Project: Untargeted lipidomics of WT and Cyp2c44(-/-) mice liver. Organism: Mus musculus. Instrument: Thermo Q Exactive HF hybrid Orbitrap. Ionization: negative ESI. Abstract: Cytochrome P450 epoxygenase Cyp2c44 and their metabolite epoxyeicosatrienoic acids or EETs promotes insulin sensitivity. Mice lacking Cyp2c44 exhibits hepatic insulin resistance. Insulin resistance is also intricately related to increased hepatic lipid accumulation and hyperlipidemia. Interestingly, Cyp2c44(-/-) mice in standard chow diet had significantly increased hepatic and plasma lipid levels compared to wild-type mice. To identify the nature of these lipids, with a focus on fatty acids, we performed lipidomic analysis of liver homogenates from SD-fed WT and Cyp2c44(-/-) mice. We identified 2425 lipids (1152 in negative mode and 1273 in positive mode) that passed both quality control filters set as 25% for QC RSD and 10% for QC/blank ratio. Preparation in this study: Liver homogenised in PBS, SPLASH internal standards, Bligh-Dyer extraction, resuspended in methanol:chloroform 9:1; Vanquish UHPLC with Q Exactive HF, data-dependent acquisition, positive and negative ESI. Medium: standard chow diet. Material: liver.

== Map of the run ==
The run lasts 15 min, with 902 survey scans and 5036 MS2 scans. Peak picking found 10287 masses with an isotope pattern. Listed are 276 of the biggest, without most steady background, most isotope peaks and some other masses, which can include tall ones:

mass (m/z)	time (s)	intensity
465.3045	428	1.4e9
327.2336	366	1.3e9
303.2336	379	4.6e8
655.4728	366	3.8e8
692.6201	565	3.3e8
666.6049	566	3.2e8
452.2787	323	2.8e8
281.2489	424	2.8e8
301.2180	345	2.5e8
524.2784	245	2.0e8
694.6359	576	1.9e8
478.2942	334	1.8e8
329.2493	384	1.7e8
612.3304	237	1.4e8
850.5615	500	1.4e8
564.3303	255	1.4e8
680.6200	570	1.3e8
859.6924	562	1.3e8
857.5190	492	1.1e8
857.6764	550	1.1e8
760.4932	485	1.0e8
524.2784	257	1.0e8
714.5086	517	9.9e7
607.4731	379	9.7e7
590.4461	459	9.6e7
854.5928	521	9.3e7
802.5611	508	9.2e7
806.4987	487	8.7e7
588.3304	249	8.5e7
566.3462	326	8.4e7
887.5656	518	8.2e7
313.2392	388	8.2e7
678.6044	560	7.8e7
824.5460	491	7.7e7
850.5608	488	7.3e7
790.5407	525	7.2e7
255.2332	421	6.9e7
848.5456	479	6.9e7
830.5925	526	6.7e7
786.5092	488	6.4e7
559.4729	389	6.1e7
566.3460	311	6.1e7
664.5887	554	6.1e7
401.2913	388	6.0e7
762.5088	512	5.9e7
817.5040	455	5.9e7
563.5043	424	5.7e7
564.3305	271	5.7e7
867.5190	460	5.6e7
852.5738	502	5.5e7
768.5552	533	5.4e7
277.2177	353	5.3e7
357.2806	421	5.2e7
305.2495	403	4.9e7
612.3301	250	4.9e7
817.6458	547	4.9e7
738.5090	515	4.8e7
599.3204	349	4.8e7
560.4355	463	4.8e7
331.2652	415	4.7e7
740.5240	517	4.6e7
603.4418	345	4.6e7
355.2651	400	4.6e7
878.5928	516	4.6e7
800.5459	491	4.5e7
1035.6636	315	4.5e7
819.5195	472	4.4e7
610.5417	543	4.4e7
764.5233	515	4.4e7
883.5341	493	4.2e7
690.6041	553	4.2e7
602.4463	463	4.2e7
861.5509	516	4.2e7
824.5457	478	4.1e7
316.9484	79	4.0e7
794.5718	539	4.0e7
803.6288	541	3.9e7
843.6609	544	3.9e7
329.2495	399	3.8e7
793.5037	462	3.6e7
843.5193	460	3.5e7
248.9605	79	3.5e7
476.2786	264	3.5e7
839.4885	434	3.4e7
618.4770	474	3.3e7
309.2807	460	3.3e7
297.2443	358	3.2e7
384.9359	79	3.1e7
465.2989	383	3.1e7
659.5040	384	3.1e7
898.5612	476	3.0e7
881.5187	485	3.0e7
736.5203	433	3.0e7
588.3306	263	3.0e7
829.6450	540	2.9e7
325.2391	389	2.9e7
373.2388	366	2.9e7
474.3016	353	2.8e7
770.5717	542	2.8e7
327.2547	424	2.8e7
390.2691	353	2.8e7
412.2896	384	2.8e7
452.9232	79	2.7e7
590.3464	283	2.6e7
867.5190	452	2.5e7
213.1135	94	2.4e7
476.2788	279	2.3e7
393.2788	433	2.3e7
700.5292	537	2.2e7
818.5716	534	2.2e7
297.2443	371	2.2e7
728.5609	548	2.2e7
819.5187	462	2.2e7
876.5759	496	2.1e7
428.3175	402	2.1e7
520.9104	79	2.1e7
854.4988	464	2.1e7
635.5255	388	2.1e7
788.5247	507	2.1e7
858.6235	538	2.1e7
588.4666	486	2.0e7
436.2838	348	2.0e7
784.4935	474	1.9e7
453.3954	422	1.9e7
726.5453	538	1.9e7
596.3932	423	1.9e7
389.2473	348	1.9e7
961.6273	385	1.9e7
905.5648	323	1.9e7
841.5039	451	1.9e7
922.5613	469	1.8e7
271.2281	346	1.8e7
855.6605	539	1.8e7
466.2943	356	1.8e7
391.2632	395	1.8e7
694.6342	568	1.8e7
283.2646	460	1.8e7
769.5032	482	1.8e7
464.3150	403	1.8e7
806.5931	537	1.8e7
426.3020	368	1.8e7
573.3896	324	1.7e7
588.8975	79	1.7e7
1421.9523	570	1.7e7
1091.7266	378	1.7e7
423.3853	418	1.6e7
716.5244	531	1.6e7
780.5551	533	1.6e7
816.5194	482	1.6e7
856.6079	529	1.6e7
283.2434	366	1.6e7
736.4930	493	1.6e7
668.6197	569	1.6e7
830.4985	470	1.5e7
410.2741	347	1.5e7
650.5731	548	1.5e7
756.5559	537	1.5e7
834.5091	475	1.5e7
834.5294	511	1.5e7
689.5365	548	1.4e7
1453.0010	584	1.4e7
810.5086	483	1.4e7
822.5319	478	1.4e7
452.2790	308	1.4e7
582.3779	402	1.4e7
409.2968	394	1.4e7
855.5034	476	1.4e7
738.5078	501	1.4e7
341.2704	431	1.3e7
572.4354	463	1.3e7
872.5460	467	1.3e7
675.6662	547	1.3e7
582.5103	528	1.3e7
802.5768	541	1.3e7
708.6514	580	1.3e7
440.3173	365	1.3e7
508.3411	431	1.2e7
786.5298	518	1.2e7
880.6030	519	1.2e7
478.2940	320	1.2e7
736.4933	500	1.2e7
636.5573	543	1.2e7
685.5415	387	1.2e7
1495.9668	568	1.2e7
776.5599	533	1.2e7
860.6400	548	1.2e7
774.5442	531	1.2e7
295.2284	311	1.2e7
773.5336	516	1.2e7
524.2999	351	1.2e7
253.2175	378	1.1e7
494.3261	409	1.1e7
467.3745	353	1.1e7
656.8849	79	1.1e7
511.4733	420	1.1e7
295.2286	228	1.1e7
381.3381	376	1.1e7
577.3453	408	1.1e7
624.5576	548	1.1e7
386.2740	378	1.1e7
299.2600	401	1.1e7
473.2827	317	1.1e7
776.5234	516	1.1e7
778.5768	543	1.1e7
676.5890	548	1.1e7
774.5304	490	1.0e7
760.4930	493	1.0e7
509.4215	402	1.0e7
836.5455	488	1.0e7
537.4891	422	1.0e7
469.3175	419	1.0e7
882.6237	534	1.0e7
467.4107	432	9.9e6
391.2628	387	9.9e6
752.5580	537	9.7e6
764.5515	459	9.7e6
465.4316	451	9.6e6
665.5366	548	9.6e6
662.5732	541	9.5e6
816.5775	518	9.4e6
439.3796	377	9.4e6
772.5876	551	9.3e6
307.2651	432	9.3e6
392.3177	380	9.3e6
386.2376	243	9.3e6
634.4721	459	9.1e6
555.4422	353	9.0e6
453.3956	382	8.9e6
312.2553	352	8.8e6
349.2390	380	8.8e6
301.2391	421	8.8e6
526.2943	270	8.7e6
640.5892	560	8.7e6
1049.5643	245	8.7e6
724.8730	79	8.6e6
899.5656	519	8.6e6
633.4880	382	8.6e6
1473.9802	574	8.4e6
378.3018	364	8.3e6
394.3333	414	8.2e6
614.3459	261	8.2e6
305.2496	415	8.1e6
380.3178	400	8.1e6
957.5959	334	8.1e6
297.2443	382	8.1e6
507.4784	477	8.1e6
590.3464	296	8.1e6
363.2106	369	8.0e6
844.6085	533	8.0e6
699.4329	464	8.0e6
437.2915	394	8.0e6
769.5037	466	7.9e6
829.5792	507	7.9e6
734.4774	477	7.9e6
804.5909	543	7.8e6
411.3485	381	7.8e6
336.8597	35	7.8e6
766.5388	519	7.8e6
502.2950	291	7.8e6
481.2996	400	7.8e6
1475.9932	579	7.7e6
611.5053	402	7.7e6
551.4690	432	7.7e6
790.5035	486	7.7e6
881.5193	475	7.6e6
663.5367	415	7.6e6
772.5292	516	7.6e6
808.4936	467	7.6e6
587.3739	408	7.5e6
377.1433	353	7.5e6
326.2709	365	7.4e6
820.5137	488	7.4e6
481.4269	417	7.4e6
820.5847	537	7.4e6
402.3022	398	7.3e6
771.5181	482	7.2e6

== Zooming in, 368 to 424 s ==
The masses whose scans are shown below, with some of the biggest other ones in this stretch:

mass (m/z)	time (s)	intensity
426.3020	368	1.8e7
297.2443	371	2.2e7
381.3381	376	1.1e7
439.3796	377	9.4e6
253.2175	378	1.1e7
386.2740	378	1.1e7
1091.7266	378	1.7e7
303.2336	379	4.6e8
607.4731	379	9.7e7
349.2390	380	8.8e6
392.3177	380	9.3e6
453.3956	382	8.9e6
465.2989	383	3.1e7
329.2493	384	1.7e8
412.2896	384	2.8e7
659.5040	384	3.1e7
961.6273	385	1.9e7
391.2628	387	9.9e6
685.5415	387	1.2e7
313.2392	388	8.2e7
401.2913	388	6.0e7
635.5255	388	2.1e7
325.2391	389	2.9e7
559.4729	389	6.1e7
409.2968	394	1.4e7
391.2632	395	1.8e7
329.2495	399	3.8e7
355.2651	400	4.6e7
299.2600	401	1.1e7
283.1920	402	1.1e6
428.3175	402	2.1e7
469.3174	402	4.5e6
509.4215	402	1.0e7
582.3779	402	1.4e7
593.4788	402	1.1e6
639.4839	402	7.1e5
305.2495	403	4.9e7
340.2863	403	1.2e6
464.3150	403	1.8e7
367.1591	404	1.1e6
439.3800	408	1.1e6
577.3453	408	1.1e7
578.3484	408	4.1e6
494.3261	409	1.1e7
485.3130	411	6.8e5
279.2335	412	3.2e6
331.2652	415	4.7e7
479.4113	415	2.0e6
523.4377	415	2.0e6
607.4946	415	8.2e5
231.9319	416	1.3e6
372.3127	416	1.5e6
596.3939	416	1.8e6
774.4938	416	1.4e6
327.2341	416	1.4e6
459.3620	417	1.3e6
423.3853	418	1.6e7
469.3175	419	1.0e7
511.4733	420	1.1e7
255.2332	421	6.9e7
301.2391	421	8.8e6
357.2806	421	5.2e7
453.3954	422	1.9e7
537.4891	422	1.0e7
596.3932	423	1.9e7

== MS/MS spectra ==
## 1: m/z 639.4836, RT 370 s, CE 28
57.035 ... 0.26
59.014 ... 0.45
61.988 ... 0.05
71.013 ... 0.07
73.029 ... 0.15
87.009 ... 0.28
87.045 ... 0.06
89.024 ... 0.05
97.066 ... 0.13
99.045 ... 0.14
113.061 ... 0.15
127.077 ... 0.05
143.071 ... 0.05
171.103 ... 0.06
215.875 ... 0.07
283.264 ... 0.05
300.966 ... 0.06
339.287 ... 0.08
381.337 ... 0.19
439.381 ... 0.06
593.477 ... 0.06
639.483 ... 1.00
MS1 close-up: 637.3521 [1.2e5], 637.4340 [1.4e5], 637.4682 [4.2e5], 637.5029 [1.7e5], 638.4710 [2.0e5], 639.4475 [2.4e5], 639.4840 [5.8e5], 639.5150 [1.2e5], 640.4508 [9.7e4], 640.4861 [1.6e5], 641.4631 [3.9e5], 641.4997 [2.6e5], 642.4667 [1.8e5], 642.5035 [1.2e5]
Losses from the precursor: CH2O2 to 593.477. Fragments with one fitting formula: 171.103 C9H15O3-, 127.077 C7H11O2-, 113.061 C6H9O2-, 99.045 C5H7O2-, 97.066 C6H9O-, 89.024 C3H5O3-, 87.045 C4H7O2-, 87.009 C3H3O3-, 59.014 C2H3O2-, 57.035 C3H5O-. No formula scored well. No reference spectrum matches.

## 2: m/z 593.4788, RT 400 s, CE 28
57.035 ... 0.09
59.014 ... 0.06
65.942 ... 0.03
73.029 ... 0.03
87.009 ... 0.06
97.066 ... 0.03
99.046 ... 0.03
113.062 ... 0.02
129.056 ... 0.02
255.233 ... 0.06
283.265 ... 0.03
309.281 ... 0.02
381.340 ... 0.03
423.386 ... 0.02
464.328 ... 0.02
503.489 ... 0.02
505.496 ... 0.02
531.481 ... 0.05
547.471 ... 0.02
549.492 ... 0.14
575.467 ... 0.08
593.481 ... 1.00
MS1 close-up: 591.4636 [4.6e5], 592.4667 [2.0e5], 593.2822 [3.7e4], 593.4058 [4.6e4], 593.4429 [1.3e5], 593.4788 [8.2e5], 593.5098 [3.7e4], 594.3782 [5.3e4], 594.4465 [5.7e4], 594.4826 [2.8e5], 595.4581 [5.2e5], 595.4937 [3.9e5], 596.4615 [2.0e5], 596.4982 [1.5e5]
Best ion formula, uncertain: C36H65O6-.
Fragment ions:
  57.035 = C3H5O-
  59.014 = C2H3O2-
  73.029 = C3H5O2-
  87.009 = C3H3O3-
  97.066 = C6H9O-
  99.046 = C5H7O2-
  113.062 = C6H9O2-
  129.056 = C6H9O3-
  255.233 = C16H31O2-
  283.265 = C18H35O2-
  309.281 = C20H37O2-
  423.386 = C27H51O3-
  531.481 = C35H63O3- (loss of CH2O3)
  575.467 = C36H63O5- (loss of H2O)
  593.481 = precursor

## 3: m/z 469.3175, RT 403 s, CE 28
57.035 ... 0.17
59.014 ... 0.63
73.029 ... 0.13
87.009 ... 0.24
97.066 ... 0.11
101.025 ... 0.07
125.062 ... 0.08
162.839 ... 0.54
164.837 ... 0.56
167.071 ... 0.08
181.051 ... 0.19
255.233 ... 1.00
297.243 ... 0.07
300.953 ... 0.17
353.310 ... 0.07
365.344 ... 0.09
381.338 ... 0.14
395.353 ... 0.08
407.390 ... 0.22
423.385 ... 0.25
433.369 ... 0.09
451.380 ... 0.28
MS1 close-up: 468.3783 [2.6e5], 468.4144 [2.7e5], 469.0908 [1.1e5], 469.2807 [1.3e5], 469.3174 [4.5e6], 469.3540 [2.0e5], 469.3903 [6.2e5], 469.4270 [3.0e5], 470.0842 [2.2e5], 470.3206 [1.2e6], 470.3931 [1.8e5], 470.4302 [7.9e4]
Best ion formula, uncertain: C26H45O7-. Another ion of the same compound would help confirm this.
Fragment ions:
  57.035 = C3H5O-
  59.014 = C2H3O2-
  73.029 = C3H5O2-
  87.009 = C3H3O3-
  97.066 = C6H9O-
  101.025 = C4H5O3-
  125.062 = C7H9O2-
  167.071 = C9H11O3-
  181.051 = C9H9O4-
  255.233 = C16H31O2-
  297.243 = C18H33O3-
  381.338 = C24H45O3- (loss of C2O4)

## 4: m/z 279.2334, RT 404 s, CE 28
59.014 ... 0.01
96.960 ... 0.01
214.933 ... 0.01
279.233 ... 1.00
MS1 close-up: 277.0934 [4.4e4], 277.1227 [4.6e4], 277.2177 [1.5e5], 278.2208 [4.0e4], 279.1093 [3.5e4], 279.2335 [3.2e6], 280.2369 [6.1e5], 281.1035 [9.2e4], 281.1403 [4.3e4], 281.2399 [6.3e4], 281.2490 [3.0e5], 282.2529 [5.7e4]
Best ion formula, uncertain: C18H31O2-. A better scan would help confirm this.

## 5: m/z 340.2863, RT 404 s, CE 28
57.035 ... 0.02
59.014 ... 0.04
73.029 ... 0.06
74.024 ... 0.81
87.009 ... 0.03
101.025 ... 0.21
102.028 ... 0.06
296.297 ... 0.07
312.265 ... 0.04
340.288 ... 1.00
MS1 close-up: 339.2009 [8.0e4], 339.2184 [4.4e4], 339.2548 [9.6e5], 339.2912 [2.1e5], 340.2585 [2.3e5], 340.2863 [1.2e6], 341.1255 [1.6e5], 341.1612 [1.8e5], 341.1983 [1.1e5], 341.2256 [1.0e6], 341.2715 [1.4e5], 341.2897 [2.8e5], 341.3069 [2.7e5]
Likely N-octadecanoyl-glycine, CCCCCCCCCCCCCCCCCC(=O)NCC(=O)O or a close isomer (C20H39NO3, [M-H]-).
Fragment ions:
  59.014 = C2H3O2-
  73.029 = C3H5O2-
  74.024 = C2H4NO2-
  101.025 = C4H5O3-
  296.297 = C19H38NO- (loss of CO2)
  340.288 = precursor

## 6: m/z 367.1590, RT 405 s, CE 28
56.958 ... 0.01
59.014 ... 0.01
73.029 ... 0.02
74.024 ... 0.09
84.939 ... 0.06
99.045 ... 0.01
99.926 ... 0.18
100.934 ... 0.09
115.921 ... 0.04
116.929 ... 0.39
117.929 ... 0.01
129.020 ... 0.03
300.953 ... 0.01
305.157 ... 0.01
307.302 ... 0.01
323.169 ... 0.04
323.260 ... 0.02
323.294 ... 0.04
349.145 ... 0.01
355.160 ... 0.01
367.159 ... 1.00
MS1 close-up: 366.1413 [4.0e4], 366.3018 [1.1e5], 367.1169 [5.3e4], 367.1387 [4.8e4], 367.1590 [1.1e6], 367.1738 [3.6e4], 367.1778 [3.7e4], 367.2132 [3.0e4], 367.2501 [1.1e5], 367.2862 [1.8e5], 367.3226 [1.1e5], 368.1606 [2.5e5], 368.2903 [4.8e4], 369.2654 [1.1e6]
Losses from the precursor: CO2 to 323.169. Fragments with one fitting formula: 129.020 C5H5O4-, 74.024 C2H4NO2-. No formula scored well. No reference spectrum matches.

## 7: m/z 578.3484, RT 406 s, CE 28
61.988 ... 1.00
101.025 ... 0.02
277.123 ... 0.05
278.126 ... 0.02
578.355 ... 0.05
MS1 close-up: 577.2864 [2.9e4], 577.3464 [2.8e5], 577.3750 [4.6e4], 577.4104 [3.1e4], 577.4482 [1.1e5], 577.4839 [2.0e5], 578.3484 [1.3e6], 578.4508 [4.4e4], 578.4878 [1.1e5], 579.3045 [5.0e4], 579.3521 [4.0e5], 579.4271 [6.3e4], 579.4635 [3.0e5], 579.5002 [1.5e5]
Ion formula C28H53NO9P-; adduct and structure open. A better scan would help confirm this.
Fragment ions:
  277.123 = C19H17O2-

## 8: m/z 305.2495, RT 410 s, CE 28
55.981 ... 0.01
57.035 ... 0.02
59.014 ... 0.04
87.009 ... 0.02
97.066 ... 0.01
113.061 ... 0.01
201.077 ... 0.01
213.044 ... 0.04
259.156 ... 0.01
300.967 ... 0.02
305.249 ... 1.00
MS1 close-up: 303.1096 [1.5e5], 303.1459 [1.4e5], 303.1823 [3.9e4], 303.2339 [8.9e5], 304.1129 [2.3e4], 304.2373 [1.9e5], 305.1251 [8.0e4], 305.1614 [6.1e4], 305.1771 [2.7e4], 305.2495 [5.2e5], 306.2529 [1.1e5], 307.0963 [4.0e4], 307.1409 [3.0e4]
Best ion formula, uncertain: C20H33O2-.

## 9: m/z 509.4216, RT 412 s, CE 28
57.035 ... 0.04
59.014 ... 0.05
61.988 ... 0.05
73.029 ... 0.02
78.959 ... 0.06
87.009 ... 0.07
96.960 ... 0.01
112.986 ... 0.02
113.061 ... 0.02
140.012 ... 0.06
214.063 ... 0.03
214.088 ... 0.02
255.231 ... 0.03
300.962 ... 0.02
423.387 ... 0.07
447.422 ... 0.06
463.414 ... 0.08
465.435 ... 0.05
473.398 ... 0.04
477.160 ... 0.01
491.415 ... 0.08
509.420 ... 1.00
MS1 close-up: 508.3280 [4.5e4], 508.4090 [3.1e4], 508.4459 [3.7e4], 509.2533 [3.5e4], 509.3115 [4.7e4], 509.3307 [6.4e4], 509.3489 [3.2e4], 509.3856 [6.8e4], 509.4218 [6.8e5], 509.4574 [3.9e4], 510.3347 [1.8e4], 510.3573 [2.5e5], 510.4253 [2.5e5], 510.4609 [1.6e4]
Ion formula C31H57O5-; adduct and structure open.

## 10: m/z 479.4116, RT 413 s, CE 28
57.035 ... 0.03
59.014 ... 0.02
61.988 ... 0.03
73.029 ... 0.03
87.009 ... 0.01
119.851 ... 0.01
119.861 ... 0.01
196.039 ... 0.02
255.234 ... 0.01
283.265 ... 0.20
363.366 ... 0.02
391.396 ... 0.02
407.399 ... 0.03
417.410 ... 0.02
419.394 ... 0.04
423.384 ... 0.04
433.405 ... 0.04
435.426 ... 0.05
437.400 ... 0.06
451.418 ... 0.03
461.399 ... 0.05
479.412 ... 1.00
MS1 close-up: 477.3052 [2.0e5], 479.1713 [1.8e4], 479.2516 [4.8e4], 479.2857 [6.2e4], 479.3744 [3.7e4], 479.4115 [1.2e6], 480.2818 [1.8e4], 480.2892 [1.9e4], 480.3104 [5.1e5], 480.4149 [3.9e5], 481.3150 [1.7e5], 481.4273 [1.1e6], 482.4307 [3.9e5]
Ion formula C30H55O4-; adduct and structure open.
Fragment ions:
  57.035 = C3H5O-
  59.014 = C2H3O2-
  73.029 = C3H5O2-
  87.009 = C3H3O3-
  255.234 = C16H31O2-
  283.265 = C18H35O2-
  391.396 = C27H51O- (loss of C3H4O3)
  417.410 = C29H53O- (loss of CH2O3)
  423.384 = C27H51O3- (loss of C3H4O)
  433.405 = C29H53O2- (loss of CH2O2)
  437.400 = C28H53O3- (loss of C2H2O)
  451.418 = C29H55O3- (loss of CO)
  461.399 = C30H53O3- (loss of H2O)
  479.412 = precursor

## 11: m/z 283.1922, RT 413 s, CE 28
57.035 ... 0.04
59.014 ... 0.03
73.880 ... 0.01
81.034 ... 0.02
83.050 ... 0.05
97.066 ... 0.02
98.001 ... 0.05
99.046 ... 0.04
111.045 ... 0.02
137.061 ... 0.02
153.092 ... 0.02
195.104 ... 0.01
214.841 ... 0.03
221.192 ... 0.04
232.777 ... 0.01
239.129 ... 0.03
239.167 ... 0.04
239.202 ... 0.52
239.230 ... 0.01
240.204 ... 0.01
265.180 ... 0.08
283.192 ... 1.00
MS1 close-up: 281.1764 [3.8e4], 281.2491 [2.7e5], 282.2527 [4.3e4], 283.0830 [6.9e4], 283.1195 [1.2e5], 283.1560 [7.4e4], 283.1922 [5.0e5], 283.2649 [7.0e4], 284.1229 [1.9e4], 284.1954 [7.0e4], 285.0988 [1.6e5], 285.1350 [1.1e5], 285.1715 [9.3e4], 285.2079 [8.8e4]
Likely formula C16H28O4 ([M-H]-, ion C16H27O4-).
Fragment ions:
  57.035 = C3H5O-
  59.014 = C2H3O2-
  83.050 = C5H7O-
  97.066 = C6H9O-
  99.046 = C5H7O2-
  221.192 = C15H25O- (loss of CH2O3)
  239.129 = C13H19O4- (loss of C3H8)
  239.167 = C14H23O3- (loss of C2H4O)
  239.202 = C15H27O2- (loss of CO2)
  265.180 = C16H25O3- (loss of H2O)
  283.192 = precursor

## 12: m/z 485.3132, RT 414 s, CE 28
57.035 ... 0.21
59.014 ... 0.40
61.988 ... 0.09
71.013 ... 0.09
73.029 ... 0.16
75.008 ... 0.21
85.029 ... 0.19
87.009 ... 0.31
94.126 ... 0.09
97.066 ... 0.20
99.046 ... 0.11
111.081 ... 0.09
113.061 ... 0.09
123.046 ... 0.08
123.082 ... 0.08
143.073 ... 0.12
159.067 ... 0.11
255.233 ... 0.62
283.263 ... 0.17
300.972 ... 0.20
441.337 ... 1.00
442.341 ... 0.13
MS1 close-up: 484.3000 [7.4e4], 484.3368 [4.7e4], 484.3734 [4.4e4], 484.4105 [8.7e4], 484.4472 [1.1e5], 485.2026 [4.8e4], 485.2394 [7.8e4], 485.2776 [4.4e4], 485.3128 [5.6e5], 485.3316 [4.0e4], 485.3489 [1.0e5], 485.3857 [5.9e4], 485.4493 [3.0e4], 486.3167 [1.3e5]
Fragments with one fitting formula: 159.067 C7H11O4-, 123.082 C8H11O-, 113.061 C6H9O2-, 99.046 C5H7O2-, 97.066 C6H9O-, 87.009 C3H3O3-, 85.029 C4H5O2-, 75.008 C2H3O3-, 73.029 C3H5O2-, 59.014 C2H3O2-, 57.035 C3H5O-. No formula scored well. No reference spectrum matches.

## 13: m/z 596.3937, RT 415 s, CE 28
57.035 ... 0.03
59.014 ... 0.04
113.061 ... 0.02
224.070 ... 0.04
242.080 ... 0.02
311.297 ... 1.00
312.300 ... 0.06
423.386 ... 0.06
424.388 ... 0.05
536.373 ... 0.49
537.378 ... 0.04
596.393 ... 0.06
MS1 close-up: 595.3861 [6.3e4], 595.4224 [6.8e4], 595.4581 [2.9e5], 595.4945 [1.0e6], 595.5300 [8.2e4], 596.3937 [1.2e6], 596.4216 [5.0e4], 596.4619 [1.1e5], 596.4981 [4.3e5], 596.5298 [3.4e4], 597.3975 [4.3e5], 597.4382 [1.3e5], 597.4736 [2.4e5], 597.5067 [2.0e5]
LPC 20:0, C28H58NO7P, [M+HCOO]-; lysophosphatidylcholine by its class-specific fragments.
Fragment ions:
  224.070 = C7H15NO5P-
  311.297 = C20H39O2-
  423.386 = C27H51O3-
  536.373 = C27H55NO7P- (loss of C2H4O2)
  596.393 = precursor

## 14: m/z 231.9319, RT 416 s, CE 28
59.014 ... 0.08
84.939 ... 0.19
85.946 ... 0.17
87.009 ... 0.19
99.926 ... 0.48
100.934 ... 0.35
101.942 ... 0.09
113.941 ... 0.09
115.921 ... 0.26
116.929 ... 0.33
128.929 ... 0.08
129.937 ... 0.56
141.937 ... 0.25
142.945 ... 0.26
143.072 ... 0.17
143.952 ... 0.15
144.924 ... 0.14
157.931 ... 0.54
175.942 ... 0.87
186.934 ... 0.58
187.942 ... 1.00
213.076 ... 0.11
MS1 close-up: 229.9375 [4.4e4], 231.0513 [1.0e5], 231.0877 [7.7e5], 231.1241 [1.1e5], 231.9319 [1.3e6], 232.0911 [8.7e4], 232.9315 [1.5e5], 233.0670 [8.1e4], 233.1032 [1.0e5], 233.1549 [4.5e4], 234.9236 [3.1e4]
Reads as inorganic or metal-containing ion.

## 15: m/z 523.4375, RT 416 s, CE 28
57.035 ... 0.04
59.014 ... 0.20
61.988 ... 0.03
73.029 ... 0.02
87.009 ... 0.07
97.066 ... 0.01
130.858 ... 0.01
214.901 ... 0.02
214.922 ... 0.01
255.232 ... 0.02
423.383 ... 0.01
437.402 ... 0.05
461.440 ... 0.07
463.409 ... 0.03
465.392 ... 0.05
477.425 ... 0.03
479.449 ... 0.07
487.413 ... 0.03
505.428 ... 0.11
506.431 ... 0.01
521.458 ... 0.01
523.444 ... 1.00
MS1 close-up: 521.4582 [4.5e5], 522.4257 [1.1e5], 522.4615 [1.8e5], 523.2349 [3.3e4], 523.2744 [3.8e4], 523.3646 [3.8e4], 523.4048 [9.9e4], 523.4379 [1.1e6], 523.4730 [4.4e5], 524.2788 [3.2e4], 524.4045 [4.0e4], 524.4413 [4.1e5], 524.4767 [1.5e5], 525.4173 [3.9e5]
Losses from the precursor: H2O to 505.428, CO2 to 479.449. Formula candidates: C32H59O5- 0.96. Assuming C32H59O5-: assigned product ions: 505.428 C32H57O4-, 479.449 C31H59O3-, 437.402 C28H53O3-, 97.066 C6H9O-, 87.009 C3H3O3-, 59.014 C2H3O2-, 57.035 C3H5O-. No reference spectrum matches.

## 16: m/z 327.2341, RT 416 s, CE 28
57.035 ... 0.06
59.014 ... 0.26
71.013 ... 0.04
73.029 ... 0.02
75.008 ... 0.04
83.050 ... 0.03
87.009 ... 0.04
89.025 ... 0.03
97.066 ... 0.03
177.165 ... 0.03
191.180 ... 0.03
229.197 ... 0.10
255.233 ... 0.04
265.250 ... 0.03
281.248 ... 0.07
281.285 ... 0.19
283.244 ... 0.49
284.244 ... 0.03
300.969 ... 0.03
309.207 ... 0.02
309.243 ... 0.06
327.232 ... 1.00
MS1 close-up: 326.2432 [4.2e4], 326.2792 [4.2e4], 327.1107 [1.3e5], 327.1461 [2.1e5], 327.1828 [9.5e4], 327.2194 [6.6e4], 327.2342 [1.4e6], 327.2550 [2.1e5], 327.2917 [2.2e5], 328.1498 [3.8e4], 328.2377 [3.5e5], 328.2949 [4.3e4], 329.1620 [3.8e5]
A weak lead: FA 22:6, C22H32O2, [M-H]-.
Fragment ions:
  57.035 = C3H5O-
  59.014 = C2H3O2-
  73.029 = C3H5O2-
  83.050 = C5H7O-
  97.066 = C6H9O-
  177.165 = C13H21-
  229.197 = C17H25- (loss of C5H6O2)
  283.244 = C21H31- (loss of CO2)
  327.232 = precursor

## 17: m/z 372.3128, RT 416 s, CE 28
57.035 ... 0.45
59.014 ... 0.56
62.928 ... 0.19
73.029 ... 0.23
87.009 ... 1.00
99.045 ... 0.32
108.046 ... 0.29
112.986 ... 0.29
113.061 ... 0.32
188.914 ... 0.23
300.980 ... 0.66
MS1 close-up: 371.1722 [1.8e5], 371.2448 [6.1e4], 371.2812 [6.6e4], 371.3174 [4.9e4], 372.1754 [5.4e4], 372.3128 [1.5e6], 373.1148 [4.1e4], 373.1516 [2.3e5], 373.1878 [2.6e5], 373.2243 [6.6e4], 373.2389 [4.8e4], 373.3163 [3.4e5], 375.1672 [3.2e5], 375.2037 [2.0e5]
Best ion formula, uncertain: C21H42NO4-.
Fragment ions:
  57.035 = C3H5O-
  59.014 = C2H3O2-
  73.029 = C3H5O2-
  87.009 = C3H3O3-
  99.045 = C5H7O2-
  108.046 = C6H6NO-
  113.061 = C6H9O2-

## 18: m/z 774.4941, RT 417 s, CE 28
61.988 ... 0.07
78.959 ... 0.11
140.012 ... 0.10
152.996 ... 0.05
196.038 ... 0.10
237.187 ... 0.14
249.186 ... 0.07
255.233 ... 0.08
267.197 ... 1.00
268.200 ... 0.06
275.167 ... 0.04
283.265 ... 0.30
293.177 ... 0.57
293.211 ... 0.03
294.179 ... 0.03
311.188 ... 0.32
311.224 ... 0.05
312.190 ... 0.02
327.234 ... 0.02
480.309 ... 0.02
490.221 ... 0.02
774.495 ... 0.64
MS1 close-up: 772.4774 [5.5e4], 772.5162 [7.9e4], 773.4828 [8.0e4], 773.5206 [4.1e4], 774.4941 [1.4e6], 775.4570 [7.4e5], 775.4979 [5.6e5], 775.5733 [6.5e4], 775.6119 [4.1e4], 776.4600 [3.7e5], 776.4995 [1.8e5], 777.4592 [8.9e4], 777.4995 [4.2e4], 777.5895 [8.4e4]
Best ion formula, uncertain: C40H73NO11P-.
Fragment ions:
  78.959 = O3P-
  140.012 = C2H7NO4P-
  152.996 = C3H6O5P-
  196.038 = C5H11NO5P-
  237.187 = C15H25O2-
  249.186 = C16H25O2-
  255.233 = C16H31O2-
  267.197 = C16H27O3-
  283.265 = C18H35O2-
  293.177 = C17H25O4-
  311.188 = C17H27O5-
  311.224 = C18H31O4-
  774.495 = precursor

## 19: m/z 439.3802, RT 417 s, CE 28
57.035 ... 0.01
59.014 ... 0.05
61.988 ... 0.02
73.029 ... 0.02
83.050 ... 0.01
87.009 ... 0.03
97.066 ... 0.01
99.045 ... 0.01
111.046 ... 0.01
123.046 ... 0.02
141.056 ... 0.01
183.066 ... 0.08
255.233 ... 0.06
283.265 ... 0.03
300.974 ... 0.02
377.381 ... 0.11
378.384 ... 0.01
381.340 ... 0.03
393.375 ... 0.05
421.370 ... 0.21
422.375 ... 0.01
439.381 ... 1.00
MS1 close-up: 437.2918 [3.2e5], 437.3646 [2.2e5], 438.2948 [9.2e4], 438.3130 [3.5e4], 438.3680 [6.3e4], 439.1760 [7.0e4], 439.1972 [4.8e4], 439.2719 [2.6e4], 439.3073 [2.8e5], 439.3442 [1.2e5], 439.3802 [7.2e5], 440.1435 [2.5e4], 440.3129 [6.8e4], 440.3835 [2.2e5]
Ion formula C27H51O4-; adduct and structure open.
Fragment ions:
  57.035 = C3H5O-
  59.014 = C2H3O2-
  73.029 = C3H5O2-
  83.050 = C5H7O-
  87.009 = C3H3O3-
  97.066 = C6H9O-
  99.045 = C5H7O2-
  111.046 = C6H7O2-
  123.046 = C7H7O2-
  141.056 = C7H9O3-
  255.233 = C16H31O2-
  283.265 = C18H35O2-
  377.381 = C26H49O- (loss of CH2O3)
  393.375 = C26H49O2- (loss of CH2O2)
  421.370 = C27H49O3- (loss of H2O)
  439.381 = precursor

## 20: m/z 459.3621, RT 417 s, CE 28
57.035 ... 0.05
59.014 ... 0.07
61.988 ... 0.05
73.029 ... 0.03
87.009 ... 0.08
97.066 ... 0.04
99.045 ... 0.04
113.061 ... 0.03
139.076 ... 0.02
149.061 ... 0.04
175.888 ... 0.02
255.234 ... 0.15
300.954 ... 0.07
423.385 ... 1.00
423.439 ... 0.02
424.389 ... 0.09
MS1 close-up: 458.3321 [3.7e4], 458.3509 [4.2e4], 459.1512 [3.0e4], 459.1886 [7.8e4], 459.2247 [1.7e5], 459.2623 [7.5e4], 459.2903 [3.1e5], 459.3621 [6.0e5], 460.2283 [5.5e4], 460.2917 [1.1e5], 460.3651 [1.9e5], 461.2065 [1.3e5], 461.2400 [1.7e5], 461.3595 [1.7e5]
Likely formula C27H52O3 ([M+Cl]-, ion C27H52ClO3-). The spectrum may be mixed.
Chance of each structure for C27H52O3 [M+Cl]-:
  CCCCCCCCCCCCCCCCCCCCCCC1C(=O)OC(C)C1O (in silico), p=9%
  6-oxoheptacosanoic acid, CCCCCCCCCCCCCCCCCCCCCC(=O)CCCCC(=O)O, p=3%
  other, p=88%
Fragment ions:
  57.035 = C3H5O-
  59.014 = C2H3O2-
  87.009 = C3H3O3-
  255.234 = C16H31O2-
  423.385 = C27H51O3- (loss of HCl)

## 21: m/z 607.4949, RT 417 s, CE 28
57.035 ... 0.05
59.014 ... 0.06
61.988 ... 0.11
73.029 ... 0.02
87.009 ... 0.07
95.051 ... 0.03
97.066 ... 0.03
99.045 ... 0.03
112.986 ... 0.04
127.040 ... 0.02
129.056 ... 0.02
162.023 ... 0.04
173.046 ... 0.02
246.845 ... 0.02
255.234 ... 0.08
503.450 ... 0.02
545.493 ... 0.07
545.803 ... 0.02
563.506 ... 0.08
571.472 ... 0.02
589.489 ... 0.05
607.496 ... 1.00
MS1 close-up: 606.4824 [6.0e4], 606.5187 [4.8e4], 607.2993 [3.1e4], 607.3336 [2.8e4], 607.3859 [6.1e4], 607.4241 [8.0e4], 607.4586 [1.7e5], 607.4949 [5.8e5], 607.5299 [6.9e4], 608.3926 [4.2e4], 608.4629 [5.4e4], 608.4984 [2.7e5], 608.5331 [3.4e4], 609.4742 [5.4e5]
Best ion formula, uncertain: C37H67O6-.
Fragment ions:
  57.035 = C3H5O-
  59.014 = C2H3O2-
  73.029 = C3H5O2-
  87.009 = C3H3O3-
  95.051 = C6H7O-
  97.066 = C6H9O-
  99.045 = C5H7O2-
  127.040 = C6H7O3-
  129.056 = C6H9O3-
  173.046 = C7H9O5-
  255.234 = C16H31O2-
  545.493 = C36H65O3- (loss of CH2O3)
  563.506 = C36H67O4- (loss of CO2)
  571.472 = C37H63O4- (loss of 2 H2O)
  607.496 = precursor

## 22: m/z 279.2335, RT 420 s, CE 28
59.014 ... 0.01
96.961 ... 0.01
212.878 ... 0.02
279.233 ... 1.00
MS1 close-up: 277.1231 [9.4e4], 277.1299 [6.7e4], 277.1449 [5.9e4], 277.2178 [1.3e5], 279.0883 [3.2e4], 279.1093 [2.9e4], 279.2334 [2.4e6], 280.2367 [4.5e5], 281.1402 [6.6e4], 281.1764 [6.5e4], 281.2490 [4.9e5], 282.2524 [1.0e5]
Best ion formula, uncertain: C18H31O2-. A better scan would help confirm this.

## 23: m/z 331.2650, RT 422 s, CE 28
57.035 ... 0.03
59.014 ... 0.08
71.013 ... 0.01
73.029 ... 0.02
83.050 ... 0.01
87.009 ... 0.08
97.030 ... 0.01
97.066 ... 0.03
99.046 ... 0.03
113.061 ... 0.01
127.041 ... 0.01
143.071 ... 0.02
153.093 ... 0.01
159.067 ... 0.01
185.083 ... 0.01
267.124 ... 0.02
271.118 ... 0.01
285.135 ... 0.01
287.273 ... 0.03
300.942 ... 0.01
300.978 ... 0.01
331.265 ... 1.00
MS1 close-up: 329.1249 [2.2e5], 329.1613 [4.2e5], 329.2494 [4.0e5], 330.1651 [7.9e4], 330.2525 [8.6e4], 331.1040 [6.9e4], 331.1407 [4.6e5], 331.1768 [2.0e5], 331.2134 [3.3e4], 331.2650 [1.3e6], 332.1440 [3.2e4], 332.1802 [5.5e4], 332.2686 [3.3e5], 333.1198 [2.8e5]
A weak lead: FA 22:4, C22H36O2, [M-H]-. A better scan would help confirm this.
Fragment ions:
  57.035 = C3H5O-
  59.014 = C2H3O2-
  71.013 = C3H3O2-
  73.029 = C3H5O2-
  83.050 = C5H7O-
  97.030 = C5H5O2-
  97.066 = C6H9O-
  99.046 = C5H7O2-
  113.061 = C6H9O2-
  153.093 = C9H13O2-
  331.265 = precursor

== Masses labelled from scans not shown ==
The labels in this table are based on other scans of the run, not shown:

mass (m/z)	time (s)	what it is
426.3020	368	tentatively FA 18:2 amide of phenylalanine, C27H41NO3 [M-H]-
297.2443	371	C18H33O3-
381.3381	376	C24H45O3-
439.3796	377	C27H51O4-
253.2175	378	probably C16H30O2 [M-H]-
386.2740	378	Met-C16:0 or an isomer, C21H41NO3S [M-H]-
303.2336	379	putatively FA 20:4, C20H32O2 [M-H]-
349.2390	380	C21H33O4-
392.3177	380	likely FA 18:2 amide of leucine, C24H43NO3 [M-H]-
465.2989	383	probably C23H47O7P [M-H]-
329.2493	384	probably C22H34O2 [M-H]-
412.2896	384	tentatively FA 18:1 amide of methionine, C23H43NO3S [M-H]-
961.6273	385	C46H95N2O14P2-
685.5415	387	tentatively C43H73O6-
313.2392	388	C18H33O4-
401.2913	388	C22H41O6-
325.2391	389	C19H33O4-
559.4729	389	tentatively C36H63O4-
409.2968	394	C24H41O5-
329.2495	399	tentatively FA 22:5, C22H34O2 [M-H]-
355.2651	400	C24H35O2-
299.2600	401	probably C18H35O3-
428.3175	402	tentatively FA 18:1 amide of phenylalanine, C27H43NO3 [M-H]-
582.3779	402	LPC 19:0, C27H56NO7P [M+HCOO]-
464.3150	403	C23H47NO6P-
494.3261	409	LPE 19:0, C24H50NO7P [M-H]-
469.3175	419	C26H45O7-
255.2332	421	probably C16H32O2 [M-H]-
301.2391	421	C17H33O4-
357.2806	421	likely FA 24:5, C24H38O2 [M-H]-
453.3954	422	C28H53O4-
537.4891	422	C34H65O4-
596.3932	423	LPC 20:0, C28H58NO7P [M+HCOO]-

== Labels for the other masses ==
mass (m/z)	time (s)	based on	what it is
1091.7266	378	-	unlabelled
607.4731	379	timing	probably [2M-H]- of the molecule that gives 303.2336 (putatively FA 20:4)
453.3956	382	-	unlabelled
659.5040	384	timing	probably [2M-H]- of the molecule that gives 329.2493 (C22H34O2)
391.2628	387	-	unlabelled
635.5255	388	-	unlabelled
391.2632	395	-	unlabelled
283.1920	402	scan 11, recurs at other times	probably C16H28O4 [M-H]- (perhaps background, or a peak's tail)
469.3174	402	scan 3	tentatively C26H45O7-
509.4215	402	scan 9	probably C31H57O5-
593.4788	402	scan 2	tentatively C36H65O6-
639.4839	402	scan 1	unlabelled
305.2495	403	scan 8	tentatively C20H33O2-
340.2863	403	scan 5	likely N-octadecanoyl-glycine or an isomer, C20H39NO3 [M-H]-
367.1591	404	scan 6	unlabelled
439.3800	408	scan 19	C27H51O4-
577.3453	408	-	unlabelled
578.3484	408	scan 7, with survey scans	probably an isotope peak of 577.3453, and not the ion that its scan alone suggests
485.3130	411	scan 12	unlabelled
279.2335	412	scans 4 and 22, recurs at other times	tentatively C18H31O2- (perhaps background, or a peak's tail)
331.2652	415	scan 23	tentatively FA 22:4, C22H36O2 [M-H]-
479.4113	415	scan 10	C30H55O4-
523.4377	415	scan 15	unlabelled
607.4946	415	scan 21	tentatively C37H67O6-
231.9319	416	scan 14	probably an inorganic or metal-containing ion
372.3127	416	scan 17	tentatively C21H42NO4-
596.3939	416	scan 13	LPC 20:0, C28H58NO7P [M+HCOO]-
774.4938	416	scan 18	tentatively C40H73NO11P-
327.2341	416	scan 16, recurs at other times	tentatively FA 22:6, C22H32O2 [M-H]- (perhaps background, or a peak's tail)
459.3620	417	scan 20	probably C27H52O3 [M+Cl]- (the spectrum may be mixed)
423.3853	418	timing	probably [M-H]- of the molecule that gives 459.3620 (C27H52O3)
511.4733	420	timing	probably [2M-H]- of the molecule that gives 255.2332 (C16H32O2)

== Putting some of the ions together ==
- At 379 s, 2 masses probably come from one molecule, putatively FA 20:4 (C20H32O2): 303.2336 [M-H]- and 607.4731 [2M-H]-.
- At 384 s, 2 masses probably come from one molecule, C22H34O2: 329.2493 [M-H]- and 659.5040 [2M-H]-.
- At 417 s, 2 masses probably come from one molecule, C27H52O3: 459.3620 [M+Cl]- and 423.3853 [M-H]-.
- At 421 s, 2 masses probably come from one molecule, C16H32O2: 255.2332 [M-H]- and 511.4733 [2M-H]-.